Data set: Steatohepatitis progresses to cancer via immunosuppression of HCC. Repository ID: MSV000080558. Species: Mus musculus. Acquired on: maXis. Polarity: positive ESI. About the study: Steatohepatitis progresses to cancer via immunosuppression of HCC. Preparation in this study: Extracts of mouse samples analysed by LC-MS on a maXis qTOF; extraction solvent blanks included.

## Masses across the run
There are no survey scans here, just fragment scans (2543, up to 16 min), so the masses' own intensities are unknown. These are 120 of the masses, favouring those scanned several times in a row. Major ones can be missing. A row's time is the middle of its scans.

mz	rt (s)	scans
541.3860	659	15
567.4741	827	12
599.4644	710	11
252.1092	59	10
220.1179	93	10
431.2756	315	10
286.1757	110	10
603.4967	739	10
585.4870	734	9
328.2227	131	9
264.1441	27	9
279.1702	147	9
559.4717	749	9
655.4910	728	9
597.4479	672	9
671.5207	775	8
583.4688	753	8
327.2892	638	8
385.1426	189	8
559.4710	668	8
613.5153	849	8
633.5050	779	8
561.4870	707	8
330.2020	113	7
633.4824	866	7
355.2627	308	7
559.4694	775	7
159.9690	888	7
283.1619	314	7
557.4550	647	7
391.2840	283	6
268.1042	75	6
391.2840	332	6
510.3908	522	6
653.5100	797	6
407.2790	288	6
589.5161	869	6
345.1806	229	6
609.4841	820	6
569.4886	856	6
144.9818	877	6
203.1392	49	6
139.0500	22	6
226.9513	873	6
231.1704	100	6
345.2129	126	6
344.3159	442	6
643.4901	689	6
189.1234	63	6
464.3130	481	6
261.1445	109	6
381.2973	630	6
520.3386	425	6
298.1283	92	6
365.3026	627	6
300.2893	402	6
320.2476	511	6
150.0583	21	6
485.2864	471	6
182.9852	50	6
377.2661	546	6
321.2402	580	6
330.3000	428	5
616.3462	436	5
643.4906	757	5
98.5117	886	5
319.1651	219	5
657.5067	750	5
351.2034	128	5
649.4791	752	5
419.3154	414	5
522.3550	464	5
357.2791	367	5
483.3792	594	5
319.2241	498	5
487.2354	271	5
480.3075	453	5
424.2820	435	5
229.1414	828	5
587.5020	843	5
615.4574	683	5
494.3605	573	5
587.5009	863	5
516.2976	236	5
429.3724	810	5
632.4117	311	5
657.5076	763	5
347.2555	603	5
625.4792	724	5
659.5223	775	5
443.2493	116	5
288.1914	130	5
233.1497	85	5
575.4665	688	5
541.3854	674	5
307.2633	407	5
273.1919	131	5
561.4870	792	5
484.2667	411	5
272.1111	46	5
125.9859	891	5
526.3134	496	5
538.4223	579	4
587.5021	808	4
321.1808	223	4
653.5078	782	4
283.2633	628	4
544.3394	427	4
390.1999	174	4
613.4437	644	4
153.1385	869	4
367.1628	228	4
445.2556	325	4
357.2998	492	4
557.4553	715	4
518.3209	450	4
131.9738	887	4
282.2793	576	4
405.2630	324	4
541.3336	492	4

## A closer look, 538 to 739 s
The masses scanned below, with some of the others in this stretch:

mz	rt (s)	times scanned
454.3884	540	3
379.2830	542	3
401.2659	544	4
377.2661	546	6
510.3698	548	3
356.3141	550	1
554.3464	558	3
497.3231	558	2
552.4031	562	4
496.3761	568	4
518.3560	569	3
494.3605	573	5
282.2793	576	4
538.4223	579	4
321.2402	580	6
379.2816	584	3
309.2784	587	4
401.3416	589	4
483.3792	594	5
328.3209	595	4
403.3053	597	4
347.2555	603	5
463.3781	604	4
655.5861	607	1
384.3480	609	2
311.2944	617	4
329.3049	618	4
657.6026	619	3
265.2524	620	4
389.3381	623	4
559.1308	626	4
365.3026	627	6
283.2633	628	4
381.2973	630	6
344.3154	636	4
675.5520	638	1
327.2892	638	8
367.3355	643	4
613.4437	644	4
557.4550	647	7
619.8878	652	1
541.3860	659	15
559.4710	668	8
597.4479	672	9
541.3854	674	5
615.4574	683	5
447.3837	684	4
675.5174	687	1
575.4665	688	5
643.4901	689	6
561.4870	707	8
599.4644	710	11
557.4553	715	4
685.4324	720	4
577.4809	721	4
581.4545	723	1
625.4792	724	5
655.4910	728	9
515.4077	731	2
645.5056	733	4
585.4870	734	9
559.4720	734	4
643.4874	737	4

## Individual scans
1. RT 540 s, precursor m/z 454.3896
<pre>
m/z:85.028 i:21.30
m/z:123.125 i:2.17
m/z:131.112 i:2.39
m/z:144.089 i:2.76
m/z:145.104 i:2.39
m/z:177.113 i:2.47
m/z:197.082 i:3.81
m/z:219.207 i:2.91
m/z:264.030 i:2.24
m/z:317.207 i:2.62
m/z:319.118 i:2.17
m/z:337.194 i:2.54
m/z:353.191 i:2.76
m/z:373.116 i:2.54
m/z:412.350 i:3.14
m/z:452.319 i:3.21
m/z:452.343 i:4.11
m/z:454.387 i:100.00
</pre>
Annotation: Composition C27H52NO4+; not identified further. This scan alone may not settle the call.

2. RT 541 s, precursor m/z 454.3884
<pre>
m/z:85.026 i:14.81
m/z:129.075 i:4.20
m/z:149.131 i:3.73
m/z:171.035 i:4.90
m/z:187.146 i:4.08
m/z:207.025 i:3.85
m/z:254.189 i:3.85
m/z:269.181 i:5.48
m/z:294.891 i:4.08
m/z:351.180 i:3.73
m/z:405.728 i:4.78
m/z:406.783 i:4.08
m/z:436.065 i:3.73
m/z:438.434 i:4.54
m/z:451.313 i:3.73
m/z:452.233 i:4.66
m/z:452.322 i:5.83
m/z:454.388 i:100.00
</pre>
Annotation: Composition C27H52NO4+; not identified further. This scan alone may not settle the call.

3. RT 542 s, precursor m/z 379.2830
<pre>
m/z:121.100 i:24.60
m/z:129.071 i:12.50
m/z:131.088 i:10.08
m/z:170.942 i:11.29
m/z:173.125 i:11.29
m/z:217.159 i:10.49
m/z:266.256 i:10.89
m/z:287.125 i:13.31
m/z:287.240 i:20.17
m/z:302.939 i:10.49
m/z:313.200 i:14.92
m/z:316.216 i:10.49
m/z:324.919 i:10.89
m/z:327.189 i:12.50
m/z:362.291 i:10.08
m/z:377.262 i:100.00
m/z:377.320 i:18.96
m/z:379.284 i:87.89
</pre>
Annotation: Composition C23H39O4+; not identified further. This scan alone may not settle the call. Much of the strong signal is not assigned to this ion.

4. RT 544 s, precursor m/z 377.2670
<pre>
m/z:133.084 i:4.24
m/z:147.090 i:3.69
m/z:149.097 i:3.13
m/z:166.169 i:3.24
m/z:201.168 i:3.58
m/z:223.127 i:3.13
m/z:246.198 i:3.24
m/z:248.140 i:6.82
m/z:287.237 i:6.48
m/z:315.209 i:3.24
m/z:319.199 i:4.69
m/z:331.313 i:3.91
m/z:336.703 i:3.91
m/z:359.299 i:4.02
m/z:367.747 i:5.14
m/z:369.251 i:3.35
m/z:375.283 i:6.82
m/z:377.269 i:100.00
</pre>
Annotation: Best ion formula, uncertain: C23H37O4+. This scan alone may not settle the call.

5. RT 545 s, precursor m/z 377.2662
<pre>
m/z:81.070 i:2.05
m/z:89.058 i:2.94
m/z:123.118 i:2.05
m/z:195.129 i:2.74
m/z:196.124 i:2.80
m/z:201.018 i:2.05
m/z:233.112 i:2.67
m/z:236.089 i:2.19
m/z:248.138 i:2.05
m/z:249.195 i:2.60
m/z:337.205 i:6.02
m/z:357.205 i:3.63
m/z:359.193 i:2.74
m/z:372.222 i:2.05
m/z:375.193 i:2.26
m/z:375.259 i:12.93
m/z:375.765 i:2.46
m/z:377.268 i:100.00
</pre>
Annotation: Best ion formula, uncertain: C23H37O4+. This scan alone may not settle the call.

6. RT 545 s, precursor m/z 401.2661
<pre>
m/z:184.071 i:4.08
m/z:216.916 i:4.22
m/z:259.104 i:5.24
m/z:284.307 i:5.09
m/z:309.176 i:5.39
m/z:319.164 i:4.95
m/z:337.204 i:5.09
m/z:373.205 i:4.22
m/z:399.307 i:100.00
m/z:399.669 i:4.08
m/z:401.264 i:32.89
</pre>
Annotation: Best ion formula, uncertain: C23H38NaO4+. This scan alone may not settle the call. Much of the strong signal is not assigned to this ion.

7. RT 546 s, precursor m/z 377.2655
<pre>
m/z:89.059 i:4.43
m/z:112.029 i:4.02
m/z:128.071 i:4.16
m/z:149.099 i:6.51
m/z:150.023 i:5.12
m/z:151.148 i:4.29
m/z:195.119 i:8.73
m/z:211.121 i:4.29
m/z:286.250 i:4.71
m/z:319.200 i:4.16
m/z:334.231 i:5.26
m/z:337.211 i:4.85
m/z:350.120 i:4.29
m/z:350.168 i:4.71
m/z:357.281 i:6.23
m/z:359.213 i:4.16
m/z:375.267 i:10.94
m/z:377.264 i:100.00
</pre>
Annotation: Composition C21H38NaO4+; not identified further. Another ion of the same compound would help confirm this.

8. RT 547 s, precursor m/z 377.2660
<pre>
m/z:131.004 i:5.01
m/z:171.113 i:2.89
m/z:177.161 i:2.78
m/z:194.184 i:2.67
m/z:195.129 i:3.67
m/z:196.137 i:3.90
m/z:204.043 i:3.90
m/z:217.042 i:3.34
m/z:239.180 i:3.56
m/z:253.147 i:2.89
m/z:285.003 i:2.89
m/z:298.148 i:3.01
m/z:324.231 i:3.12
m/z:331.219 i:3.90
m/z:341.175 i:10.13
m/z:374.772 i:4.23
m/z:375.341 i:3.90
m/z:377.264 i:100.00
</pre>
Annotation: Composition C21H38NaO4+; not identified further. Another ion of the same compound would help confirm this.

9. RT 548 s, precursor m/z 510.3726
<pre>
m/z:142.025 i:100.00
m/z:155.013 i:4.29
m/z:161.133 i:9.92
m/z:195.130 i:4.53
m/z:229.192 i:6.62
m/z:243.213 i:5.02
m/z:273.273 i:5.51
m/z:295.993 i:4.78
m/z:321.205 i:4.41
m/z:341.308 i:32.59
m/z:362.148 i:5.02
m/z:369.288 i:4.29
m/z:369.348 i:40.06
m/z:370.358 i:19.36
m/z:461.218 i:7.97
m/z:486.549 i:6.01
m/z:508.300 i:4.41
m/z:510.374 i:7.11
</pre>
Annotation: Best ion formula, uncertain: C29H53NO4P+. This scan alone may not settle the call.
Structure candidates, most likely first: CC(C)CCCC(C)C1CCC2C3CC=C4CC(OP(=O)(O)OCCN)CCC4(C)C3CCC12C as [M+H]+ (0.10) | CC(C)CCCC(C)C1CCC2C3CC=C4CC(OP5(=O)OCCO5)CCC4(C)C3CCC12C as [M+NH4]+ (0.05) | none of these (0.85)
Fragment ions: 142.025 = C2H9NO4P+ | 161.133 = C12H17+ | 341.308 = C24H39N+•

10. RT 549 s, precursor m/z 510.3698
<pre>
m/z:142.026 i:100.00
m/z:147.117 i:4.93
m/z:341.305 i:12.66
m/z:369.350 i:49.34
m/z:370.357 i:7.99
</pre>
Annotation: [M+H]+ of C29H52NO4P; probably CC(C)CCCC(C)C1CCC2C3CC=C4CC(OP(=O)(O)OCCN)CCC4(C)C3CCC12C or a near isomer. Class: Steroids and steroid derivatives.
Structure candidates for C29H52NO4P [M+H]+, most likely first: CC(C)CCCC(C)C1CCC2C3CC=C4CC(OP(=O)(O)OCCN)CCC4(C)C3CCC12C (0.35) | none of these (0.65)
Fragment ions: 142.026 = C2H9NO4P+ | 147.117 = C11H15+ | 369.350 = C27H45+

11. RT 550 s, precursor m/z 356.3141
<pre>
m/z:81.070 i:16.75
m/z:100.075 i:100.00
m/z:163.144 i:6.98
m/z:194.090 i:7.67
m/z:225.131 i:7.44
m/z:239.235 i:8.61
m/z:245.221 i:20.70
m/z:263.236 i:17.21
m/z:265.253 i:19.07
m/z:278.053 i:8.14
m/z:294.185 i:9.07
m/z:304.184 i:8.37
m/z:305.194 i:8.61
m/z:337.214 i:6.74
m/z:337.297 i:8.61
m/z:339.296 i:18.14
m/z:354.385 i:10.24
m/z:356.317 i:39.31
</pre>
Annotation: By mass alone: 81.070 C6H9+.

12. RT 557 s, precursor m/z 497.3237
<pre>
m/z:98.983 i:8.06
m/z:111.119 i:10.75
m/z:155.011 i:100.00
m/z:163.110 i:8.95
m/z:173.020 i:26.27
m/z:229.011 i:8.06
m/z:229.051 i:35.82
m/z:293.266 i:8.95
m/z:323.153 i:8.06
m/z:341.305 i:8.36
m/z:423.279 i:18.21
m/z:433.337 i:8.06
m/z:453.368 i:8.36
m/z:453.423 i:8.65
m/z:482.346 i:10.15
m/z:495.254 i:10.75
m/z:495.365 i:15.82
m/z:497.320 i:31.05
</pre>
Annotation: Tentatively the lipid LPG O-18:1 (C24H49O8P, [M+H]+). This scan alone may not settle the call.
Fragment ions: 155.011 = C3H8O5P+ | 173.020 = C3H10O6P+ | 229.011 = C5H10O8P+ | 341.305 = C21H41O3+ | 497.320 = C24H50O8P+ precursor

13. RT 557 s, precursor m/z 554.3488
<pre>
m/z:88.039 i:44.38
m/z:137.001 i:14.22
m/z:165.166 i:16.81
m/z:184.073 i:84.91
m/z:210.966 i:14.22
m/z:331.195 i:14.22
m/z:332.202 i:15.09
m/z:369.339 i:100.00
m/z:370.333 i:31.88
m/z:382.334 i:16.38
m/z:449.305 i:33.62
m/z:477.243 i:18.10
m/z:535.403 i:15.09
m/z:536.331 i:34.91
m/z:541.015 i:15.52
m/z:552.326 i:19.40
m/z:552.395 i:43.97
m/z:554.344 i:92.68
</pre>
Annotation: By mass alone: 88.039 C3H6NO2+.

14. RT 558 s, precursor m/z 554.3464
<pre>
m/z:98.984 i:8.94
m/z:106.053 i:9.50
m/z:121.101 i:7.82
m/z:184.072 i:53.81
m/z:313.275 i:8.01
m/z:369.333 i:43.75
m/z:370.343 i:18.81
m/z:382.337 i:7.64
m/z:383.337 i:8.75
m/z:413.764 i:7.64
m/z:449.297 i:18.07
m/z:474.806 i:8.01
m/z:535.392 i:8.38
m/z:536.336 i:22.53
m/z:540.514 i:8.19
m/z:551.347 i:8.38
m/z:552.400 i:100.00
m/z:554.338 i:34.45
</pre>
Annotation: Best ion formula, uncertain: C26H53NO9P+. This scan alone may not settle the call.

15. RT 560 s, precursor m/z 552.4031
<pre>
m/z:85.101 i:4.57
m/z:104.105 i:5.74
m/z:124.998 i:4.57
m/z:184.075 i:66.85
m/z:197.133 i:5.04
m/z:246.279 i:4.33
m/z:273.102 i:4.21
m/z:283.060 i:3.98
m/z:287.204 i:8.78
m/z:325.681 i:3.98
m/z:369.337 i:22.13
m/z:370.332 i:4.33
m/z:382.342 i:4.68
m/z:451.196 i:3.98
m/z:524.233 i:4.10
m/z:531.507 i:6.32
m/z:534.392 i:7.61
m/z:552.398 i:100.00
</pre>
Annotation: Neutral losses: H2O to 534.392. By mass alone: 85.101 C6H13+. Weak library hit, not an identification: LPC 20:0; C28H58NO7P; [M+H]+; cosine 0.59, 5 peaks.

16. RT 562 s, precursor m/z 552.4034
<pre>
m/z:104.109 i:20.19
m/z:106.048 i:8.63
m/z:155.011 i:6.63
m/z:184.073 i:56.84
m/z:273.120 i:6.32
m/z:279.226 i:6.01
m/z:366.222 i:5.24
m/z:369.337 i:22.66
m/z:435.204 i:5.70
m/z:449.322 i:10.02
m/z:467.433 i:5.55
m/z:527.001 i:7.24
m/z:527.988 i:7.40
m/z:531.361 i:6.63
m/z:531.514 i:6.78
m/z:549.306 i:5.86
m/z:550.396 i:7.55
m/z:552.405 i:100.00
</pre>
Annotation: Tentatively the lipid LPC 20:0 (C28H58NO7P, [M+H]+).

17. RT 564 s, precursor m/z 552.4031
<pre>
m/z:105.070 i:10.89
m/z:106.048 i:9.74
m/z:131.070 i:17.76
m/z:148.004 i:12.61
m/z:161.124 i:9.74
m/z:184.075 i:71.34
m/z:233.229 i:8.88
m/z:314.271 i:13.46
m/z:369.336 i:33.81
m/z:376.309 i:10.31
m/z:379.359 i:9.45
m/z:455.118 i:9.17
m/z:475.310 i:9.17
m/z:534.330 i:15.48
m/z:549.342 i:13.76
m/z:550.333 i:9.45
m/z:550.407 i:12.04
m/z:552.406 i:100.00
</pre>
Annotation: By mass alone: 131.070 C6H11O3+, 105.070 C8H9+.

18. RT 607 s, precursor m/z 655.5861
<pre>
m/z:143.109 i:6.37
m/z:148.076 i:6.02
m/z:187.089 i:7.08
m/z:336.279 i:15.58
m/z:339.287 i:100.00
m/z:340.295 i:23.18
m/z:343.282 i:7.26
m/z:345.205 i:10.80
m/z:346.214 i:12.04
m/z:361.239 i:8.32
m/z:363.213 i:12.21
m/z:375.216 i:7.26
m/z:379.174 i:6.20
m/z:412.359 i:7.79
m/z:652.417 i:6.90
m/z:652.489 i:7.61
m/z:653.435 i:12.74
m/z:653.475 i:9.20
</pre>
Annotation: Best ion formula, uncertain: C38H80NaO6+. This scan alone may not settle the call.
Fragment ions: 339.287 = C19H40NaO3+

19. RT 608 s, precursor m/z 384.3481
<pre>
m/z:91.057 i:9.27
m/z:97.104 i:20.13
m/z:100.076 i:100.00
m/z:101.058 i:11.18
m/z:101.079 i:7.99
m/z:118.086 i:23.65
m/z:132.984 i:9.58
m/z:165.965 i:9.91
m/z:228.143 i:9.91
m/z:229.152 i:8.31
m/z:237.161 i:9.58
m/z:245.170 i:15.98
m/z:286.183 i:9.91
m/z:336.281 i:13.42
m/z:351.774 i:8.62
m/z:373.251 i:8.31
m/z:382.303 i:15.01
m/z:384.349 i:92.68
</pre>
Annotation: Composition C23H46NO3+; not identified further.
Fragment ions: 100.076 = C5H10NO+ | 118.086 = C5H12NO2+ | 384.349 = C23H46NO3+ precursor

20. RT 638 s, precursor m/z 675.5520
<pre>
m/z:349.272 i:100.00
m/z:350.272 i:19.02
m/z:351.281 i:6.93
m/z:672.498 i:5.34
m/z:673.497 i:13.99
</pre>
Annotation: C40H76NaO6+; most likely C20H38O3 as [2M+Na]+. No structure assigned. Class: Fatty Acyls. Another ion of the same compound would help confirm this.

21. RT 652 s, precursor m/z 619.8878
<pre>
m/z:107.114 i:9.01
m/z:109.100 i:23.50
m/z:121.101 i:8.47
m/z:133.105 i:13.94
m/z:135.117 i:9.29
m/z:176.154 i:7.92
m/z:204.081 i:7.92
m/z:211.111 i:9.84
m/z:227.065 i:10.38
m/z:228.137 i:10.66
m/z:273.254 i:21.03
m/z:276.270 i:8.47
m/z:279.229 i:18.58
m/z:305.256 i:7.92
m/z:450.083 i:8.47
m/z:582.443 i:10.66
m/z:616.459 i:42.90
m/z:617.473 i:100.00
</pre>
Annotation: By mass alone: 121.101 C9H13+.

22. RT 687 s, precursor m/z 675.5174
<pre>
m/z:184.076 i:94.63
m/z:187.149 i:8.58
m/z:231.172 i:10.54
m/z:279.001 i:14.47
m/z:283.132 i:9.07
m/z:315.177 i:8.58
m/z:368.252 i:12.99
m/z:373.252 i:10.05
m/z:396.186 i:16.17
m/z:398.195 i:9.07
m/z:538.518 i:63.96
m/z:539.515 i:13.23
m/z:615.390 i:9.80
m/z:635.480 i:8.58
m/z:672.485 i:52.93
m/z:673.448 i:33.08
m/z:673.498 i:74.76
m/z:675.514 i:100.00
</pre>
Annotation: Not annotated.

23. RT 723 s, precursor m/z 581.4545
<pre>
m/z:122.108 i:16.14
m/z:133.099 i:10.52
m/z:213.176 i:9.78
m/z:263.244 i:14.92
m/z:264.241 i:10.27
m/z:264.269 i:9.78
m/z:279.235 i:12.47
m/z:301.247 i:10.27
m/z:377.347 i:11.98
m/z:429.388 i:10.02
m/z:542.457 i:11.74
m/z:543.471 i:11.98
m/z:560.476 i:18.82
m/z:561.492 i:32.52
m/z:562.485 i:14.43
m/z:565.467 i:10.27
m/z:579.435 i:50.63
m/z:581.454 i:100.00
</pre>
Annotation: Unassigned.

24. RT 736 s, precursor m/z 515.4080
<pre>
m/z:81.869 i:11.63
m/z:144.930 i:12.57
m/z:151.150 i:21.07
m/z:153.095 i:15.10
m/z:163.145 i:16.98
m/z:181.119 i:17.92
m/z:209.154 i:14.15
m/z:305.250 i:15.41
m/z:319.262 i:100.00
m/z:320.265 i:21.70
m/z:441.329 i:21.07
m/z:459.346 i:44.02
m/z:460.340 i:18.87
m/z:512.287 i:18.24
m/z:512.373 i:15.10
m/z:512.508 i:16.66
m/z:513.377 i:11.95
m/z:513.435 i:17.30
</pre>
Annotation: Best ion formula, uncertain: C33H55O4+. Much of the strong signal is not assigned to this ion.

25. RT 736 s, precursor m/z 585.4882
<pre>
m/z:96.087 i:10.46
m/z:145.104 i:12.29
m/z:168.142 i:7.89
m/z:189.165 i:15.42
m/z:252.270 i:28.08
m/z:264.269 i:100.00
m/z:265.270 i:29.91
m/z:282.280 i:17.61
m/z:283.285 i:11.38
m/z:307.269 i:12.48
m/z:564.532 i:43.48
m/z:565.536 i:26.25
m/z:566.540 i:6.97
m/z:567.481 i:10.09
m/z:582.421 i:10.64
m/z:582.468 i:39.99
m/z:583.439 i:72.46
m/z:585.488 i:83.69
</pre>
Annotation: Best ion formula, uncertain: C38H65O4+. This scan alone may not settle the call. Much of the strong signal is not assigned to this ion.

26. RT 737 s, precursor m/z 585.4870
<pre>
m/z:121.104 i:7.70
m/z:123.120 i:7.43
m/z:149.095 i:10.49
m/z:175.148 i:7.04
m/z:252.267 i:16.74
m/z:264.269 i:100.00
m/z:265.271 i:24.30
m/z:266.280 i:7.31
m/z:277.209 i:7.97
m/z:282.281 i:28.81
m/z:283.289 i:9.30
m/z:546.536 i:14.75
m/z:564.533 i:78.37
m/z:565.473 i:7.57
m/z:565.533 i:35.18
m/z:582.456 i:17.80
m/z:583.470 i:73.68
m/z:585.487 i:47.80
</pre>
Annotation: Best ion formula, uncertain: C38H65O4+. Much of the strong signal is not assigned to this ion.

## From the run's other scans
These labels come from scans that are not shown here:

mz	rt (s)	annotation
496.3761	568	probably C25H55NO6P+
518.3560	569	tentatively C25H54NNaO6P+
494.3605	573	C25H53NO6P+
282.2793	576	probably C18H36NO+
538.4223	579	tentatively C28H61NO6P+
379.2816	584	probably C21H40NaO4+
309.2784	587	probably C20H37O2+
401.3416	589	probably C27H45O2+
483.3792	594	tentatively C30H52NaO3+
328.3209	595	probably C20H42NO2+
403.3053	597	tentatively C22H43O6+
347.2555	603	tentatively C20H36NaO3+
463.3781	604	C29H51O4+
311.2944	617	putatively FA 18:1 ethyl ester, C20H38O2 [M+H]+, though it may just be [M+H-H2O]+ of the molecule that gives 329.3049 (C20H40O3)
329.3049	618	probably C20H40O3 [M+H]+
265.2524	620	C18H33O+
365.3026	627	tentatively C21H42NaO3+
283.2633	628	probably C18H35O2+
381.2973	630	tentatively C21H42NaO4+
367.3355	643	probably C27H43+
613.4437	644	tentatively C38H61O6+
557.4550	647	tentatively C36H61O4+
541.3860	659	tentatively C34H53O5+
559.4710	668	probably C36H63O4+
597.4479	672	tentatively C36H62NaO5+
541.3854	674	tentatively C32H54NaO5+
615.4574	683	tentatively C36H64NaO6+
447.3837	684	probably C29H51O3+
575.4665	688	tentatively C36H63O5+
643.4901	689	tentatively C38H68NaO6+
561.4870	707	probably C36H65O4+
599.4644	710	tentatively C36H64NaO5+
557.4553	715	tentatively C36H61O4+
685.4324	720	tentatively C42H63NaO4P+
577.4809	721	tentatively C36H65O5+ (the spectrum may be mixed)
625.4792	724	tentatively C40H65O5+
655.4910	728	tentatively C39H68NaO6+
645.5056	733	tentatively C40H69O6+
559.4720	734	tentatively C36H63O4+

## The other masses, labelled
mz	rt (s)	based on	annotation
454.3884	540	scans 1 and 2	probably C27H52NO4+
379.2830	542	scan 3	probably C23H39O4+ (the spectrum may be mixed)
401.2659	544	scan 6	tentatively C23H38NaO4+ (the spectrum may be mixed)
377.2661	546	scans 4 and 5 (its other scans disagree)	tentatively C23H37O4+
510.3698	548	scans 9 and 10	likely CC(C)CCCC(C)C1CCC2C3CC=C4CC(OP(=O)(O)OCCN)CCC4(C)C3CCC12C or an isomer, C29H52NO4P [M+H]+
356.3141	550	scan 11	no label
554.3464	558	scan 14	tentatively C26H53NO9P+
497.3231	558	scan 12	tentatively LPG O-18:1, C24H49O8P [M+H]+
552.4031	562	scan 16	tentatively LPC 20:0, C28H58NO7P [M+H]+
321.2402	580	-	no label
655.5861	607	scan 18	tentatively C38H80NaO6+
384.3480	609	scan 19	C23H46NO3+
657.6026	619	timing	probably [2M+H]+ of the molecule that gives 329.3049 (C20H40O3)
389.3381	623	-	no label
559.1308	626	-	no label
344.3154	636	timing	probably [M+NH4]+ of the molecule that gives 675.5520 (C20H38O3)
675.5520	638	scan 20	probably C20H38O3 [2M+Na]+
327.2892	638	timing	probably [M+H]+ of the molecule that gives 675.5520 (C20H38O3)
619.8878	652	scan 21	no label
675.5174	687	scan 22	no label
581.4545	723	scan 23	no label
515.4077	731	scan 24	tentatively C33H55O4+ (the spectrum may be mixed)
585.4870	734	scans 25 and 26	tentatively C38H65O4+ (the spectrum may be mixed)
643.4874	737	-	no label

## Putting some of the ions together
- At 618 s, 2 masses probably come from one molecule, C20H40O3: 329.3049 [M+H]+ and 657.6026 [2M+H]+.
- At 638 s, 3 masses probably come from one molecule, C20H38O3: 675.5520 [2M+Na]+, 327.2892 [M+H]+ and 344.3154 [M+NH4]+.